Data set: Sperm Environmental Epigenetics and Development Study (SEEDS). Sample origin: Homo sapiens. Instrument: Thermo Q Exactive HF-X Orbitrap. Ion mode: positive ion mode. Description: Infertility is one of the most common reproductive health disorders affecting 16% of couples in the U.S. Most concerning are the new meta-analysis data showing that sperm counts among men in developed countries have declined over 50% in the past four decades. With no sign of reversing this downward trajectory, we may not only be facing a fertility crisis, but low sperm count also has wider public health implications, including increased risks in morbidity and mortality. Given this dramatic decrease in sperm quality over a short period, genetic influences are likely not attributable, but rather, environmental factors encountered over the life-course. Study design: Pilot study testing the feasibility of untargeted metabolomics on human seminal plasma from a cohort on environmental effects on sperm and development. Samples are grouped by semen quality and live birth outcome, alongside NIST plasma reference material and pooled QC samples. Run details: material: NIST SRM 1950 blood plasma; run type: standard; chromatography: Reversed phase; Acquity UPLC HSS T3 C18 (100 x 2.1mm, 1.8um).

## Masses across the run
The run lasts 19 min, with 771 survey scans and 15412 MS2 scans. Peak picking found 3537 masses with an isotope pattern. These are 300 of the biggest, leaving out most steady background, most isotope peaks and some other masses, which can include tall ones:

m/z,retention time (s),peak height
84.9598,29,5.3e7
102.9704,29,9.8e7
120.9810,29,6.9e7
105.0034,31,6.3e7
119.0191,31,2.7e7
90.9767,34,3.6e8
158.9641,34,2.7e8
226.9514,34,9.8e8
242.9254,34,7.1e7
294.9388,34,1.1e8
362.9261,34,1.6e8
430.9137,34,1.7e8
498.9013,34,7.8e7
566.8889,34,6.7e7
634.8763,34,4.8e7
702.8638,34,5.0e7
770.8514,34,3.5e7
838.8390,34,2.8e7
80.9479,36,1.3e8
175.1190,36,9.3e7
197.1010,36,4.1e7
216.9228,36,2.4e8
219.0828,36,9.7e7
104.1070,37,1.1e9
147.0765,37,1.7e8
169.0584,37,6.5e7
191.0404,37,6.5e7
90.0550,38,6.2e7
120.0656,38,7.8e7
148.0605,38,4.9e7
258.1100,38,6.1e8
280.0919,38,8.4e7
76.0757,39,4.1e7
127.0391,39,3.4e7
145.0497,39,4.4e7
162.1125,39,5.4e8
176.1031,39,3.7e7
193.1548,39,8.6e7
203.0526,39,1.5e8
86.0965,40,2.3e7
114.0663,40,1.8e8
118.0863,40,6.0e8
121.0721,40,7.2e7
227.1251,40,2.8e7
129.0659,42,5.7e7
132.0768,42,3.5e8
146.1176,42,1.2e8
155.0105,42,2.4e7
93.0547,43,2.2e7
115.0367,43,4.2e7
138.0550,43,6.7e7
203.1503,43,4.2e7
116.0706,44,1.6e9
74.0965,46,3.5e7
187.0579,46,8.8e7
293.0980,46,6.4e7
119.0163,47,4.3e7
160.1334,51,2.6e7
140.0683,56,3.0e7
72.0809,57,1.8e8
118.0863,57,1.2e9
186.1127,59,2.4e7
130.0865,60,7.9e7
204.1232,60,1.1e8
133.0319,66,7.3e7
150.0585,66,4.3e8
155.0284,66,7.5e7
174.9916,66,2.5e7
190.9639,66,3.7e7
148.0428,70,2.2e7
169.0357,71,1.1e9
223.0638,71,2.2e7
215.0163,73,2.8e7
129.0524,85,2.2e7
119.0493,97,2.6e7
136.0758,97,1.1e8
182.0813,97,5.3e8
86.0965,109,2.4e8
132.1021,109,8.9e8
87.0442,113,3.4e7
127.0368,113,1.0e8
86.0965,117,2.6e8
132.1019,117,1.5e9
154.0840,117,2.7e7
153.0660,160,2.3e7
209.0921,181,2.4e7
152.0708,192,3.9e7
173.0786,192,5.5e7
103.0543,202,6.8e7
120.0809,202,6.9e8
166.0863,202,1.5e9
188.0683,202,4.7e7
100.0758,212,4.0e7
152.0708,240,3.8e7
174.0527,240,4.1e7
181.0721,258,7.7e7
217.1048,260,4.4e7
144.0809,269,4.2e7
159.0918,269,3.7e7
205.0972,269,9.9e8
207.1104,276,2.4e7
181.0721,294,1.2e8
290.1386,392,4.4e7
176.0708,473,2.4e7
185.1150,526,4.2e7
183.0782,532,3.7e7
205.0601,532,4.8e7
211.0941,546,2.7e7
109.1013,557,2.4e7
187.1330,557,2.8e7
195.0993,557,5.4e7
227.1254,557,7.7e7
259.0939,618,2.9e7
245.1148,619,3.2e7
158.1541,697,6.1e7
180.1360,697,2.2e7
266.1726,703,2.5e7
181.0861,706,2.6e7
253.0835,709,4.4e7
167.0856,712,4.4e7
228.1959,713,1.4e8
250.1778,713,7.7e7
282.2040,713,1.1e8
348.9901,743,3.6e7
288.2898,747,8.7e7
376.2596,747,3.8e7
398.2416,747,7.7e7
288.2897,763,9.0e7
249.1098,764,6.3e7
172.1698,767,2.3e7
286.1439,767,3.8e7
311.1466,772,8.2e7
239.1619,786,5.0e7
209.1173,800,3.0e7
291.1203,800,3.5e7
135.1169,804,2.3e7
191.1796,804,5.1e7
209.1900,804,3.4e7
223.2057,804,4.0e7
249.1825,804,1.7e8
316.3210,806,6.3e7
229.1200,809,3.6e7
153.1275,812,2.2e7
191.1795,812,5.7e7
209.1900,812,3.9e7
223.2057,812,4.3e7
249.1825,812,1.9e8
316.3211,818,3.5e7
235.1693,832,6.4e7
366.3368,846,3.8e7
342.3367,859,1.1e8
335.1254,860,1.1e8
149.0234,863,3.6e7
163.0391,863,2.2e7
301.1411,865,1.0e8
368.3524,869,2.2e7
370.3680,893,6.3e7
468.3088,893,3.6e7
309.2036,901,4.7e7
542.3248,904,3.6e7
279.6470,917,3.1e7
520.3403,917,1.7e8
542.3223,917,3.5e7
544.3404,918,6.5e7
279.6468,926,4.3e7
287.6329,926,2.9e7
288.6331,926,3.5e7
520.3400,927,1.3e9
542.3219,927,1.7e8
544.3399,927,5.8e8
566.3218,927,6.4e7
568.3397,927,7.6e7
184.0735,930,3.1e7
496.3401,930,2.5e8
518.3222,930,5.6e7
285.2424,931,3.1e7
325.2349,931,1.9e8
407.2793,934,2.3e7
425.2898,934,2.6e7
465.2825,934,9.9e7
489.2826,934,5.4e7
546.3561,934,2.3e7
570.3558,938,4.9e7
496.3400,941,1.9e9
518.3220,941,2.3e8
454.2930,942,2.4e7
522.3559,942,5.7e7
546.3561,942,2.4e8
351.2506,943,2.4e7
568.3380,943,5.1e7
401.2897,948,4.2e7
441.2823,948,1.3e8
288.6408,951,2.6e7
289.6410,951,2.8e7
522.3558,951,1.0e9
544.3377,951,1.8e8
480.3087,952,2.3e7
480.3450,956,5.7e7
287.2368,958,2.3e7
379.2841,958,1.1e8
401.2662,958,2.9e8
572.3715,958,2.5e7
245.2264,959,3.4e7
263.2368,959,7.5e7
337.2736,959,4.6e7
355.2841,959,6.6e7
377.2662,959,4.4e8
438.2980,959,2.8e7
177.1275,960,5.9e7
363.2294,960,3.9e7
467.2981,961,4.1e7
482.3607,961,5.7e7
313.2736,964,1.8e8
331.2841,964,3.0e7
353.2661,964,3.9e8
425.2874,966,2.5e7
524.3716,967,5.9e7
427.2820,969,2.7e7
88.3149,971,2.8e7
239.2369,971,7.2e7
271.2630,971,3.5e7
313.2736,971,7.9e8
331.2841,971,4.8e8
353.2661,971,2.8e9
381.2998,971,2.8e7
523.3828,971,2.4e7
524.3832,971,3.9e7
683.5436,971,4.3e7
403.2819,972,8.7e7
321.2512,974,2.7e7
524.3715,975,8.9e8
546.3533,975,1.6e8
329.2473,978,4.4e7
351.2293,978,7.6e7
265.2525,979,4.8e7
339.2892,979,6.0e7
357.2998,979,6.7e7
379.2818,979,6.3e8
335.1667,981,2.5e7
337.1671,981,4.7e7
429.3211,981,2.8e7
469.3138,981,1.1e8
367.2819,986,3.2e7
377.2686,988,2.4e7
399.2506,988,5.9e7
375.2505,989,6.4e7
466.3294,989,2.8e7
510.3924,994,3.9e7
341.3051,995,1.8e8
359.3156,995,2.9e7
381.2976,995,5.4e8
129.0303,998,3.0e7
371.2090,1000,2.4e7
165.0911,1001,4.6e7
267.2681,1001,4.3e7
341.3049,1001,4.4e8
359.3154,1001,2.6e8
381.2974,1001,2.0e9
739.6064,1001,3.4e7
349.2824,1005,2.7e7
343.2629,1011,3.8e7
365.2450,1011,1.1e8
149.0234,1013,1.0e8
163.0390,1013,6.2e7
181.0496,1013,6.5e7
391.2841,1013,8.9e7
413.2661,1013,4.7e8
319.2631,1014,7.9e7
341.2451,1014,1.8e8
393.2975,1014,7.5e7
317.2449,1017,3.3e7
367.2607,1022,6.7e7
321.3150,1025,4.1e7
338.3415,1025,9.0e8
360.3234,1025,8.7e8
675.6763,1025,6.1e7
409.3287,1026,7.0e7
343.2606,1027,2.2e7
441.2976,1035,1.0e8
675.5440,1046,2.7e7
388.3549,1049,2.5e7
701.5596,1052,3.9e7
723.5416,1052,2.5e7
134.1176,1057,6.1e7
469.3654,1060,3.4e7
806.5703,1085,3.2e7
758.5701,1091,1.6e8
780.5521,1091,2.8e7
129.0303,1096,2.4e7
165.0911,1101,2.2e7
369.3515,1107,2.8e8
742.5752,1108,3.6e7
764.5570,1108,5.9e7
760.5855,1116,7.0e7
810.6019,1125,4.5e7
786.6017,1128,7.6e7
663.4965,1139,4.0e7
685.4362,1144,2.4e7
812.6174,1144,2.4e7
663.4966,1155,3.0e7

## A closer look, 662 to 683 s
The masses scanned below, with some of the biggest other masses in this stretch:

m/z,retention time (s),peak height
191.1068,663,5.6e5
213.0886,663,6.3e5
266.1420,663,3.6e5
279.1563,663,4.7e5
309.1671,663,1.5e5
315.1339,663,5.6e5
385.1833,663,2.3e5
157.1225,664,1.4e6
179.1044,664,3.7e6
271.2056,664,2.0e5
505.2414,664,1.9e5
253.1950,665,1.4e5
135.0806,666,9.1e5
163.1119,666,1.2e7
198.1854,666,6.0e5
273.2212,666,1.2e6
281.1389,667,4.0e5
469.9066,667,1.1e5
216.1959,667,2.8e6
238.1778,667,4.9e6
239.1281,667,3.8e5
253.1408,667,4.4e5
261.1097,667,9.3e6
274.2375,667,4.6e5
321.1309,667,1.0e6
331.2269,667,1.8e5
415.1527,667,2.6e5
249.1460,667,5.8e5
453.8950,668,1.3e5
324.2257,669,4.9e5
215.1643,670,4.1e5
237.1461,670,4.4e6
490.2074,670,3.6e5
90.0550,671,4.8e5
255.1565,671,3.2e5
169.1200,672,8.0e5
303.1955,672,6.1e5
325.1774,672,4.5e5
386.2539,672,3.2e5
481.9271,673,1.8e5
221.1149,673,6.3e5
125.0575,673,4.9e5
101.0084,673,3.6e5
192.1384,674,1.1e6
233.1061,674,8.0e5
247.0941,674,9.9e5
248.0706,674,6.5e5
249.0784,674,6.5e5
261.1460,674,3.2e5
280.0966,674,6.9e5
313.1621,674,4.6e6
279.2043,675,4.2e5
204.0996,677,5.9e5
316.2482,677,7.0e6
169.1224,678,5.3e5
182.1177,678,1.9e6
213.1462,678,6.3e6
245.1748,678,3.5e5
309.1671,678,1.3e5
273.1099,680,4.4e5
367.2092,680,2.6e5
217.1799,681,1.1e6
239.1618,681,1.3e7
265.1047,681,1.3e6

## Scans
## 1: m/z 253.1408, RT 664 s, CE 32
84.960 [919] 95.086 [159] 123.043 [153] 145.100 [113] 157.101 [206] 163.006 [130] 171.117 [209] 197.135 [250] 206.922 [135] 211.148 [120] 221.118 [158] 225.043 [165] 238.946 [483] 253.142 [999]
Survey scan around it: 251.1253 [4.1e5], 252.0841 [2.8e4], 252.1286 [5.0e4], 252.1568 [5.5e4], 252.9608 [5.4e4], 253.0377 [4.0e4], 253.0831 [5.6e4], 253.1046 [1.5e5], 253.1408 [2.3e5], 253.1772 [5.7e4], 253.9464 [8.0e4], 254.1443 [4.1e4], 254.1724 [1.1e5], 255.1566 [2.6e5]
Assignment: Reads as inorganic or metal-containing ion. This scan alone may not settle the call. The spectrum may be mixed.

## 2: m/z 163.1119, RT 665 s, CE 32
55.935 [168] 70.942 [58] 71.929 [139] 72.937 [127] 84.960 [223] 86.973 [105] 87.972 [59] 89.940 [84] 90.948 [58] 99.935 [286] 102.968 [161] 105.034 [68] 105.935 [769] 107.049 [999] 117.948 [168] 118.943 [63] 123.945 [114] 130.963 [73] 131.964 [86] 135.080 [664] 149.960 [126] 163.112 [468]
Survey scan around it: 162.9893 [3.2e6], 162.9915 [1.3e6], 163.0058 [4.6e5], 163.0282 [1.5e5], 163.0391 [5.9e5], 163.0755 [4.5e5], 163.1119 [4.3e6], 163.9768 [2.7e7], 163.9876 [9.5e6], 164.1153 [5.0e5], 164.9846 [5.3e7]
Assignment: Reads as inorganic or metal-containing ion. The spectrum may be mixed.

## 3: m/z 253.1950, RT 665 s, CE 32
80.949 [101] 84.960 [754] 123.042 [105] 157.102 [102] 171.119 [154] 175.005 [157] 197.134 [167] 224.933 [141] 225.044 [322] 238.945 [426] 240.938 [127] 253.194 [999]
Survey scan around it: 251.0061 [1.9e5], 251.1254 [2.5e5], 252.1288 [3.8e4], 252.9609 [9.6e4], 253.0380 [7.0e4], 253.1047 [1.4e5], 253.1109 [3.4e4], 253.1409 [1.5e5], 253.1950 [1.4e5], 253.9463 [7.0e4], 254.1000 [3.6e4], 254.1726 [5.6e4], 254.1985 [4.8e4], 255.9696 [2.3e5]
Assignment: Composition C19H25+; not identified further. This ion alone may not settle the call. The spectrum may be mixed.

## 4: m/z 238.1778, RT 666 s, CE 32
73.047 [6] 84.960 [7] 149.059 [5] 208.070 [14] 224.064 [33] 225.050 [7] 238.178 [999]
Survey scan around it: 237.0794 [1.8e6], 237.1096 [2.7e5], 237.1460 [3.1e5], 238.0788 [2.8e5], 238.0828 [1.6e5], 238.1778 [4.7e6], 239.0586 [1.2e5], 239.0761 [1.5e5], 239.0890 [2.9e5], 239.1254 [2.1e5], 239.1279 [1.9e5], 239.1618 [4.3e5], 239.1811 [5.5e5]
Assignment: Composition C12H25NNaO2+; not identified further. This ion alone may not settle the call.

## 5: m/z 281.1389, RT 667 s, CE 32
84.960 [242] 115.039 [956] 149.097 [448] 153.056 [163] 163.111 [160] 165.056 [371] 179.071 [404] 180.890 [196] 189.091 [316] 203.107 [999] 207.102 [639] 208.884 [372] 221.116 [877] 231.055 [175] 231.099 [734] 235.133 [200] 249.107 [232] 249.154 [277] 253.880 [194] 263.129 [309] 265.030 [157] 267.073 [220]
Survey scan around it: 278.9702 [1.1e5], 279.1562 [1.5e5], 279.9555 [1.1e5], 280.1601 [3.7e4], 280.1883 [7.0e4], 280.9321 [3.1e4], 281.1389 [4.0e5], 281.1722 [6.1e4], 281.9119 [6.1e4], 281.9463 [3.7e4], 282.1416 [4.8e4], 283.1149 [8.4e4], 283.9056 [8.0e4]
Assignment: Tentative composition C15H21O5+.

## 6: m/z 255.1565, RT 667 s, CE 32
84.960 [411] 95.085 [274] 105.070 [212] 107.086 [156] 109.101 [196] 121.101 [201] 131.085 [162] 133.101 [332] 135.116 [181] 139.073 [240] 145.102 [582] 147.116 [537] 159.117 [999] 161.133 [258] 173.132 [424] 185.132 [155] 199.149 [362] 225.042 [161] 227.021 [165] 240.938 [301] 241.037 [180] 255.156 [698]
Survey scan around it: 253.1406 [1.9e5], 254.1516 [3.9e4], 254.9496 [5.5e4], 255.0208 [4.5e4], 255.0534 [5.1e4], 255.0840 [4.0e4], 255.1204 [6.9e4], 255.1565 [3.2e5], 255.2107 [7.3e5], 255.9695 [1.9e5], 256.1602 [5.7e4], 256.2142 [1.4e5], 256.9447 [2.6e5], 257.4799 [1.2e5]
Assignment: No formula scored well. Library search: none. The spectrum may be mixed.

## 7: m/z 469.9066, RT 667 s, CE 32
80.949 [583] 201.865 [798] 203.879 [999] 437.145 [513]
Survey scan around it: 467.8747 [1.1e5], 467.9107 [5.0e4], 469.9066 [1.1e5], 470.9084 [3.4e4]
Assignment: Reads as inorganic or metal-containing ion.

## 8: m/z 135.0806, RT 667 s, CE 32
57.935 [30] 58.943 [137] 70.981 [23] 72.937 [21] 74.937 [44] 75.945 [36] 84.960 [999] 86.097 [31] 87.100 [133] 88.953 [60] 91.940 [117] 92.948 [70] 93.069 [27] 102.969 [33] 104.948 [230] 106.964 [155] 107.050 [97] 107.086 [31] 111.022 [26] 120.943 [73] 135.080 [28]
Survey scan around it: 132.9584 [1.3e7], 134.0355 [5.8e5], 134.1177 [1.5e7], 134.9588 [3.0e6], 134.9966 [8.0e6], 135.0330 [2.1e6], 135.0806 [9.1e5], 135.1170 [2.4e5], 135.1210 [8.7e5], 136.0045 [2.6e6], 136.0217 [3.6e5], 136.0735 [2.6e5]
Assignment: Tentative composition C9H11O+. Possibly formed in the source. Much of the strong signal is not assigned to this ion. The spectrum may be mixed.

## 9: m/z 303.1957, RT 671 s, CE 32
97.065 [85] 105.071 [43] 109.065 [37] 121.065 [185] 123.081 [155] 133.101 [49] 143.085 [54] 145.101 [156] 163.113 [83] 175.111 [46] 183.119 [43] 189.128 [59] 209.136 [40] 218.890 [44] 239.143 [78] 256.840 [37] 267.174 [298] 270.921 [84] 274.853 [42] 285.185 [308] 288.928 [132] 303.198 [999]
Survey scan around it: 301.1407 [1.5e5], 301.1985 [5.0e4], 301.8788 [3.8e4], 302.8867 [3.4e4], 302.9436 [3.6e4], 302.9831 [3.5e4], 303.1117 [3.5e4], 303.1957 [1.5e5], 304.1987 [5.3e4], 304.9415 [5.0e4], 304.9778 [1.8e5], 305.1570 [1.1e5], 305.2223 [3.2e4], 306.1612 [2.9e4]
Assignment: [M+H]+ of C19H26O3. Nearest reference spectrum 4-Androsten-11beta-ol-3,17-dione, C1(=O)CCC2C3CCC4=CC(=O)CCC4(C)C3C(O)CC12C; the fit is partial, so an isomer is as likely. Class: Steroids and steroid derivatives.
Peak formulas, by exact mass:
303.198 C19H27O3+ (precursor)
285.185 C19H25O2+ (loss of H2O)
267.174 C19H23O+ (loss of 2 H2O)
239.143 C17H19O+
189.128 C13H17O+
175.111 C12H15O+
163.113 C11H15O+
145.101 C11H13+
143.085 C11H11+
133.101 C10H13+
123.081 C8H11O+
121.065 C8H9O+
109.065 C7H9O+
105.071 C8H9+
97.065 C6H9O+

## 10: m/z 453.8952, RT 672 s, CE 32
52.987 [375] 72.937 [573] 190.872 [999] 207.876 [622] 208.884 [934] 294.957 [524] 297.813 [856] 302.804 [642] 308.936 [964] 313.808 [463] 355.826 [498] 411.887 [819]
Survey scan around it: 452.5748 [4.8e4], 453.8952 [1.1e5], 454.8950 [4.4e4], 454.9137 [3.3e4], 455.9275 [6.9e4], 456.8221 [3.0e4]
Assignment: Reads as inorganic or metal-containing ion.

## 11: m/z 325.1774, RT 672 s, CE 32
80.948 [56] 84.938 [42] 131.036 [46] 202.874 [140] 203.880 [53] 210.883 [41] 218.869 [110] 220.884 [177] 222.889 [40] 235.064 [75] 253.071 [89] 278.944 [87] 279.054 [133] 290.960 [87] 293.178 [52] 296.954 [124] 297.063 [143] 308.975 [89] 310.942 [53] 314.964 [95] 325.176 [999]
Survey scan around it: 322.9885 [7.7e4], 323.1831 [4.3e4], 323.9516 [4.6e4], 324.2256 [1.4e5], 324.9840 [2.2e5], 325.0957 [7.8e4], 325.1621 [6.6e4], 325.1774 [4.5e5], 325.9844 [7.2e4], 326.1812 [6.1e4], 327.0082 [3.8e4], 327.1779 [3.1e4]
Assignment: Comes out with scan 9, and together they fit one molecule, C19H26O3, as [M+H]+ there and [M+Na]+ here. That would make the ion C19H26NaO3+.

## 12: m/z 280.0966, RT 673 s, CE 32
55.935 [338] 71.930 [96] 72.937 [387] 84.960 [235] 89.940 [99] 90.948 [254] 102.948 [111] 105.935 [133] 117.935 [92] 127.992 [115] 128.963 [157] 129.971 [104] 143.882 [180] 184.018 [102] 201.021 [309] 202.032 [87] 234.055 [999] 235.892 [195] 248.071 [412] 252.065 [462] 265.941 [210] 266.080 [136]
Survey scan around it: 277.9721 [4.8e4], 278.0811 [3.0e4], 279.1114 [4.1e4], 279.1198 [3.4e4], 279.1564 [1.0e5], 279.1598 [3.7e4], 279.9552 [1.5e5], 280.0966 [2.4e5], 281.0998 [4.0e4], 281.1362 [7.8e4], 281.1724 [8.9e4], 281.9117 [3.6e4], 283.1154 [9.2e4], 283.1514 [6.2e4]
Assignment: Probably not a sample metabolite as such: iron adduct ion, FeC10H24O5+.

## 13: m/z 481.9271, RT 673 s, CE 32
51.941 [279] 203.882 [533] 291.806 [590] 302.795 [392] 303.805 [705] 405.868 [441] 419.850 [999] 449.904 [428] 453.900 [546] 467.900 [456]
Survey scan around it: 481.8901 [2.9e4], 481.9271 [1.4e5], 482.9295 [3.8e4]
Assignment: Reads as inorganic or metal-containing ion.

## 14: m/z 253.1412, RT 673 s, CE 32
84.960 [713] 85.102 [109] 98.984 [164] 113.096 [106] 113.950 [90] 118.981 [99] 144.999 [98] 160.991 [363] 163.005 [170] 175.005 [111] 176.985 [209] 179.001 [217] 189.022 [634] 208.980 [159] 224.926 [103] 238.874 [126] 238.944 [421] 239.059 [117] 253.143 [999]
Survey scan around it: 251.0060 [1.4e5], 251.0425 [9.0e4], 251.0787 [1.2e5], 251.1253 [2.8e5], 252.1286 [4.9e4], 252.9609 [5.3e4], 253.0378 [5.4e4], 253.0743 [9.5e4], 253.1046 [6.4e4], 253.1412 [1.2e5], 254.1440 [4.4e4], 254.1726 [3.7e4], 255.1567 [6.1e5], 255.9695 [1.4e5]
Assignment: Reads as inorganic or metal-containing ion. This scan alone may not settle the call. The spectrum may be mixed.

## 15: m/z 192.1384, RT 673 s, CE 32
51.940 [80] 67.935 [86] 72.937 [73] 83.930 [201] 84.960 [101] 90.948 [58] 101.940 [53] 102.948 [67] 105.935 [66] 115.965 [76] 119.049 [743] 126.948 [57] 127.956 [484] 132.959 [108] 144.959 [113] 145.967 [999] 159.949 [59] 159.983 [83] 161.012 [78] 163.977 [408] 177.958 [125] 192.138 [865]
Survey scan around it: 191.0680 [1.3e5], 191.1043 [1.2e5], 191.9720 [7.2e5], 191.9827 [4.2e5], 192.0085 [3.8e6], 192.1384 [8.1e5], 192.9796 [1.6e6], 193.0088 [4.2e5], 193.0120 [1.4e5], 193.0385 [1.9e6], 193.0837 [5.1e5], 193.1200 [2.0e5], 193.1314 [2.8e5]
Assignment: Composition C12H18NO+; not identified further. Much of the strong signal is not assigned to this ion. The spectrum may be mixed.

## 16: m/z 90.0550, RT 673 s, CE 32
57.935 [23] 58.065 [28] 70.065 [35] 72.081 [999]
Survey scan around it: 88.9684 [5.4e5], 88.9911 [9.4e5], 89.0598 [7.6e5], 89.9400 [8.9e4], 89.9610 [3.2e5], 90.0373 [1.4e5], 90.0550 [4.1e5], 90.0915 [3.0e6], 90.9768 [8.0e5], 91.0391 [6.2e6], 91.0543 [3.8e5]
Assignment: Tentative composition C3H8NO2+. Much of the strong signal is not assigned to this ion. The spectrum may be mixed.

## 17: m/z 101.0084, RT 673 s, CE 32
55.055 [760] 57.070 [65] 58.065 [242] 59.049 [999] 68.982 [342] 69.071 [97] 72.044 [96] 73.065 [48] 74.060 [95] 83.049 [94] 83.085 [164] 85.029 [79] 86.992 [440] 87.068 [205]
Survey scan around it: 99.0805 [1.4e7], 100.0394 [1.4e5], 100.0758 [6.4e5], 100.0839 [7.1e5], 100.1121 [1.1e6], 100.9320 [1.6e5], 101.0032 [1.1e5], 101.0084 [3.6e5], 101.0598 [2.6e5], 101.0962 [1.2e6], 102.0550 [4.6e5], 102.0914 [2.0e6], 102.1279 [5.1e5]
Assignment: Losses from the precursor: CH4O to 68.982. No formula scored well. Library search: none. The spectrum may be mixed.

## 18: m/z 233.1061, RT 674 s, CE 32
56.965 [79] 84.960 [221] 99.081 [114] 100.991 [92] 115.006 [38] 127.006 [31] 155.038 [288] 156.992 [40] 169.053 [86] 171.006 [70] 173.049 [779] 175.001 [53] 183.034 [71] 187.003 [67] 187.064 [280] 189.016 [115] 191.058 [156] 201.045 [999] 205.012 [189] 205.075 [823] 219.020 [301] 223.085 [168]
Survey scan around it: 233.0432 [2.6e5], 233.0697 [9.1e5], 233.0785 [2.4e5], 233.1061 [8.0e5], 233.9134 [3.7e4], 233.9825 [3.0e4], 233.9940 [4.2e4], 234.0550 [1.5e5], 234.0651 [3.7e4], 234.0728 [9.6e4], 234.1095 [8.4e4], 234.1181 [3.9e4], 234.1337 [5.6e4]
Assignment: Losses from the precursor: C2H4 to 205.075. Fragments with one fitting formula: 99.081 C6H11O+. No formula scored well. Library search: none. The spectrum may be mixed.

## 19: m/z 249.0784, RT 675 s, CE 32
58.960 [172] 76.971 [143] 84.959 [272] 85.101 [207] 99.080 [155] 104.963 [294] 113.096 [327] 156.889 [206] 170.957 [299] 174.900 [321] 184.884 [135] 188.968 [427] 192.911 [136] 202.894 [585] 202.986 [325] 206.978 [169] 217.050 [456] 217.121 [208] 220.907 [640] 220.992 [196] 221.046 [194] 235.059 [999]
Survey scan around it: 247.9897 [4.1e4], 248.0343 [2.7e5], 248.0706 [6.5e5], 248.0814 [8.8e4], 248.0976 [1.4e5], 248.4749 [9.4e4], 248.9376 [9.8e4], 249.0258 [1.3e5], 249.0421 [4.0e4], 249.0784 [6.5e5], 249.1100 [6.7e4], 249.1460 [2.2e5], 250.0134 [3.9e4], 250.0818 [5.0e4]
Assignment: Fragments with one fitting formula: 99.080 C6H11O+, 85.101 C6H13+. No formula scored well. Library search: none.

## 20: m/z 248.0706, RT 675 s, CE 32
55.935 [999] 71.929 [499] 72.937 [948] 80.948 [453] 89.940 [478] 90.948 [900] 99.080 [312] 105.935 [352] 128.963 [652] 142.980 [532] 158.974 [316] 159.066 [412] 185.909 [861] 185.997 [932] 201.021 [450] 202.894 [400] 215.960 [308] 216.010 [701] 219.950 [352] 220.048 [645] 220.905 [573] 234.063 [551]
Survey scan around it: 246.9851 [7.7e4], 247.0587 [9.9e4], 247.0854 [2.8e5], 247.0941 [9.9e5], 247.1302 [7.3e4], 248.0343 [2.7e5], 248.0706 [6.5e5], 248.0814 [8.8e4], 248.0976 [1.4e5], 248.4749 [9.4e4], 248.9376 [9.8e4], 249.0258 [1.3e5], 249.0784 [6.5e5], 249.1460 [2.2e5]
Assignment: Probably not a sample metabolite as such: iron adduct ion, FeC10H19NONa+. The spectrum may be mixed.

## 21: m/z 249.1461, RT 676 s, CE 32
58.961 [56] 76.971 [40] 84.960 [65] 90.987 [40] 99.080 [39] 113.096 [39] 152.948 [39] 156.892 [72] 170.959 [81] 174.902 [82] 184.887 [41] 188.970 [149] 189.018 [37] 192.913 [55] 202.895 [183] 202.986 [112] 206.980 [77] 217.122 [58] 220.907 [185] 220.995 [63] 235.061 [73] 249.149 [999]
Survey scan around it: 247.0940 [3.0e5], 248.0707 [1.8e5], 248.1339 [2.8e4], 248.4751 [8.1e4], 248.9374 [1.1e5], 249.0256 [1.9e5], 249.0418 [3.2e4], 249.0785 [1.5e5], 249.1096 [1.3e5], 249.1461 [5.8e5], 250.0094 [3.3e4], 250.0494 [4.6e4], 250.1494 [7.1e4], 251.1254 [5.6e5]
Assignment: Fragments with one fitting formula: 113.096 C7H13O+, 99.080 C6H11O+. No formula scored well. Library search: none. The spectrum may be mixed.

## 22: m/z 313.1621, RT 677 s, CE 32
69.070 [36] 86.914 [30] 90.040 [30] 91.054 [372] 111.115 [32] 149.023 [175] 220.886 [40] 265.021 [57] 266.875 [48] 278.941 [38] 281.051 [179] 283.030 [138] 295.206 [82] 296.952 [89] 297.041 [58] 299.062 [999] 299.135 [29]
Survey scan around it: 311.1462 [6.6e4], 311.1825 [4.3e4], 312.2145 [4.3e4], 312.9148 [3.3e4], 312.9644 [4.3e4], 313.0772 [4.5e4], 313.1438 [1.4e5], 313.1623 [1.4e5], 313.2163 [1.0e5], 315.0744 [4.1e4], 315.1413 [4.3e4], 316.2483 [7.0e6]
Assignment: Fragments with one fitting formula: 91.054 C7H7+. No formula scored well. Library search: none. The spectrum may be mixed.

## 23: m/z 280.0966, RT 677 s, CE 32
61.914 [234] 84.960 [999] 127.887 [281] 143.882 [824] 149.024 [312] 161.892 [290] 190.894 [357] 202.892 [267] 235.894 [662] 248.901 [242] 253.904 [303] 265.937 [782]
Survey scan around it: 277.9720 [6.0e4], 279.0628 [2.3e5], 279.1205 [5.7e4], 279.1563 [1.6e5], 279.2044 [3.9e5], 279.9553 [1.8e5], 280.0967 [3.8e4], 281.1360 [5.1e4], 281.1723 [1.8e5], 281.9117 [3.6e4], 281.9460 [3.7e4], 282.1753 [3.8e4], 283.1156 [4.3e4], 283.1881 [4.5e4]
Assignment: Probably not a sample metabolite as such: iron adduct ion, FeC10H24O5+. This scan alone may not settle the call. The spectrum may be mixed.

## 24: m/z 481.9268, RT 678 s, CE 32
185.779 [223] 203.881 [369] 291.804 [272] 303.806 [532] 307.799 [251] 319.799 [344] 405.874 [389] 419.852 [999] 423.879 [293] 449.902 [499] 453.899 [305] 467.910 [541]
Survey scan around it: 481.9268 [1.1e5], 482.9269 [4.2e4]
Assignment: Reads as inorganic or metal-containing ion.

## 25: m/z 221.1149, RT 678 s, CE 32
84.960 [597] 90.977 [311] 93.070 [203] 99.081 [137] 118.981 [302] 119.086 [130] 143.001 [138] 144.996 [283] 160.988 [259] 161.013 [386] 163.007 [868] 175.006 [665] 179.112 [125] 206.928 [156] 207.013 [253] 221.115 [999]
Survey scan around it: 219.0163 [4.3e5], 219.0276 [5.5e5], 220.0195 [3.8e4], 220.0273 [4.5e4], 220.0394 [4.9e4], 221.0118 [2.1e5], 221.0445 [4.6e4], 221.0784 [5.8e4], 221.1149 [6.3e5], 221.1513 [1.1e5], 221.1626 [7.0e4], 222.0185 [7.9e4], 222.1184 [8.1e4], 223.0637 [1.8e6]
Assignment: Fragments with one fitting formula: 93.070 C7H9+. No formula scored well. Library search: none.

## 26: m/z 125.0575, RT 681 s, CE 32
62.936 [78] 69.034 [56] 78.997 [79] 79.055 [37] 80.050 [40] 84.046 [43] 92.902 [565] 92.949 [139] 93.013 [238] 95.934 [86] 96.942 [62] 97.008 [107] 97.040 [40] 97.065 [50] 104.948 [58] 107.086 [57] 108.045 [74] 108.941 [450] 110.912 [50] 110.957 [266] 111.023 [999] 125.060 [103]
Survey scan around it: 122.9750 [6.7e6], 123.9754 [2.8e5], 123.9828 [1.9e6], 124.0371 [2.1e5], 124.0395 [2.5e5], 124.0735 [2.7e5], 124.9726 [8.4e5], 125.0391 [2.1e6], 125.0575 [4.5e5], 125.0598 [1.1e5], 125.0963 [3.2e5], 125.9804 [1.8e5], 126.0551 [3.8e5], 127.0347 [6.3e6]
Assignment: Fragments with one fitting formula: 69.034 C4H5O+. No formula scored well. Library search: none. The spectrum may be mixed.

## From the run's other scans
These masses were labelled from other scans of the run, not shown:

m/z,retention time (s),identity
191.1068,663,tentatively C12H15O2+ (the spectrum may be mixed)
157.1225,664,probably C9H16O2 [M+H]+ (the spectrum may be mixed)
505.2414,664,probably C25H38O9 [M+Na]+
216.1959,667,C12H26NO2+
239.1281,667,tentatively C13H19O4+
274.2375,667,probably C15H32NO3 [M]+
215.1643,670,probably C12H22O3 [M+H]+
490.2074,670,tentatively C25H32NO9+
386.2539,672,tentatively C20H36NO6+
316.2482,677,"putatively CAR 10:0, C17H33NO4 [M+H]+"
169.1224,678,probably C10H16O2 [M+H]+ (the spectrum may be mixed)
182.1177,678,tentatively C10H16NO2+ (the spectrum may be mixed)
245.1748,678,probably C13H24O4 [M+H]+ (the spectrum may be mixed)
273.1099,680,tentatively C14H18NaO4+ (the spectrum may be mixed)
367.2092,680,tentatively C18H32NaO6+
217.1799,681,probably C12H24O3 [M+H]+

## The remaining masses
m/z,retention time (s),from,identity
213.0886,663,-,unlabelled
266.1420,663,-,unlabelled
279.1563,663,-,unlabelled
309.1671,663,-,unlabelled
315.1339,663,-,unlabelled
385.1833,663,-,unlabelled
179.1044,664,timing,probably [M+Na]+ of the molecule that gives 157.1225 (C9H16O2)
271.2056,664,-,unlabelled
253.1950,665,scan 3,probably C19H25+ (the spectrum may be mixed)
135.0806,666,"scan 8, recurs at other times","tentatively C9H11O+ (the spectrum may be mixed) (perhaps background, or a peak's tail)"
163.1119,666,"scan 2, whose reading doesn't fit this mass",unlabelled
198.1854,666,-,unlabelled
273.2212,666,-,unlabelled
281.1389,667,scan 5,tentatively C15H21O5+
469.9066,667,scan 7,probably an inorganic or metal-containing ion
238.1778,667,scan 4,probably C12H25NNaO2+
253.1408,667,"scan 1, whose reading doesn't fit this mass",unlabelled
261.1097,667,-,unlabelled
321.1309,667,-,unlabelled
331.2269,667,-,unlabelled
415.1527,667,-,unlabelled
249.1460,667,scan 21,unlabelled
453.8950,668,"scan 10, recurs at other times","probably an inorganic or metal-containing ion (perhaps background, or a peak's tail)"
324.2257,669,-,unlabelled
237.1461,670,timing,probably [M+Na]+ of the molecule that gives 215.1643 (C12H22O3)
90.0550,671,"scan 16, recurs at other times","tentatively C3H8NO2+ (the spectrum may be mixed) (perhaps background, or a peak's tail)"
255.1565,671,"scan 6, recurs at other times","unlabelled (perhaps background, or a peak's tail)"
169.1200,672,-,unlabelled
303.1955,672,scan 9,"tentatively 4-Androsten-11beta-ol-3,17-dione or an isomer, C19H26O3 [M+H]+"
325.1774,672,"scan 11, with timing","probably [M+Na]+ of the molecule that gives 303.1955 (tentatively 4-Androsten-11beta-ol-3,17-dione or an isomer)"
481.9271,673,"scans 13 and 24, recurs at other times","probably an inorganic or metal-containing ion (perhaps background, or a peak's tail)"
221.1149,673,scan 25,unlabelled
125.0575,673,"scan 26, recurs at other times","unlabelled (perhaps background, or a peak's tail)"
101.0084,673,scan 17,unlabelled
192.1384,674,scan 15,probably C12H18NO+ (the spectrum may be mixed)
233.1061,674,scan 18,unlabelled
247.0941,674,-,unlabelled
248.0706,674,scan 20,probably an iron adduct ion
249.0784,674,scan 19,unlabelled
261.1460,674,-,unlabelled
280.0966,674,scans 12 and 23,probably an iron adduct ion
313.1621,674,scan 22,unlabelled
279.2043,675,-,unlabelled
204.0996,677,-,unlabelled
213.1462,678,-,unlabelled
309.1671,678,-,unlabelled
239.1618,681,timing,probably [M+Na]+ of the molecule that gives 217.1799 (C12H24O3)
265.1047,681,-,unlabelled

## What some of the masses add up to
- At 664 s, 2 masses probably come from one molecule, C9H16O2: 157.1225 [M+H]+ and 179.1044 [M+Na]+.
- At 670 s, 2 masses probably come from one molecule, C12H22O3: 215.1643 [M+H]+ and 237.1461 [M+Na]+.
- At 672 s, 2 masses probably come from one molecule, tentatively 4-Androsten-11beta-ol-3,17-dione or an isomer (C19H26O3): 303.1955 [M+H]+ and 325.1774 [M+Na]+.
- At 681 s, 2 masses probably come from one molecule, C12H24O3: 217.1799 [M+H]+ and 239.1618 [M+Na]+.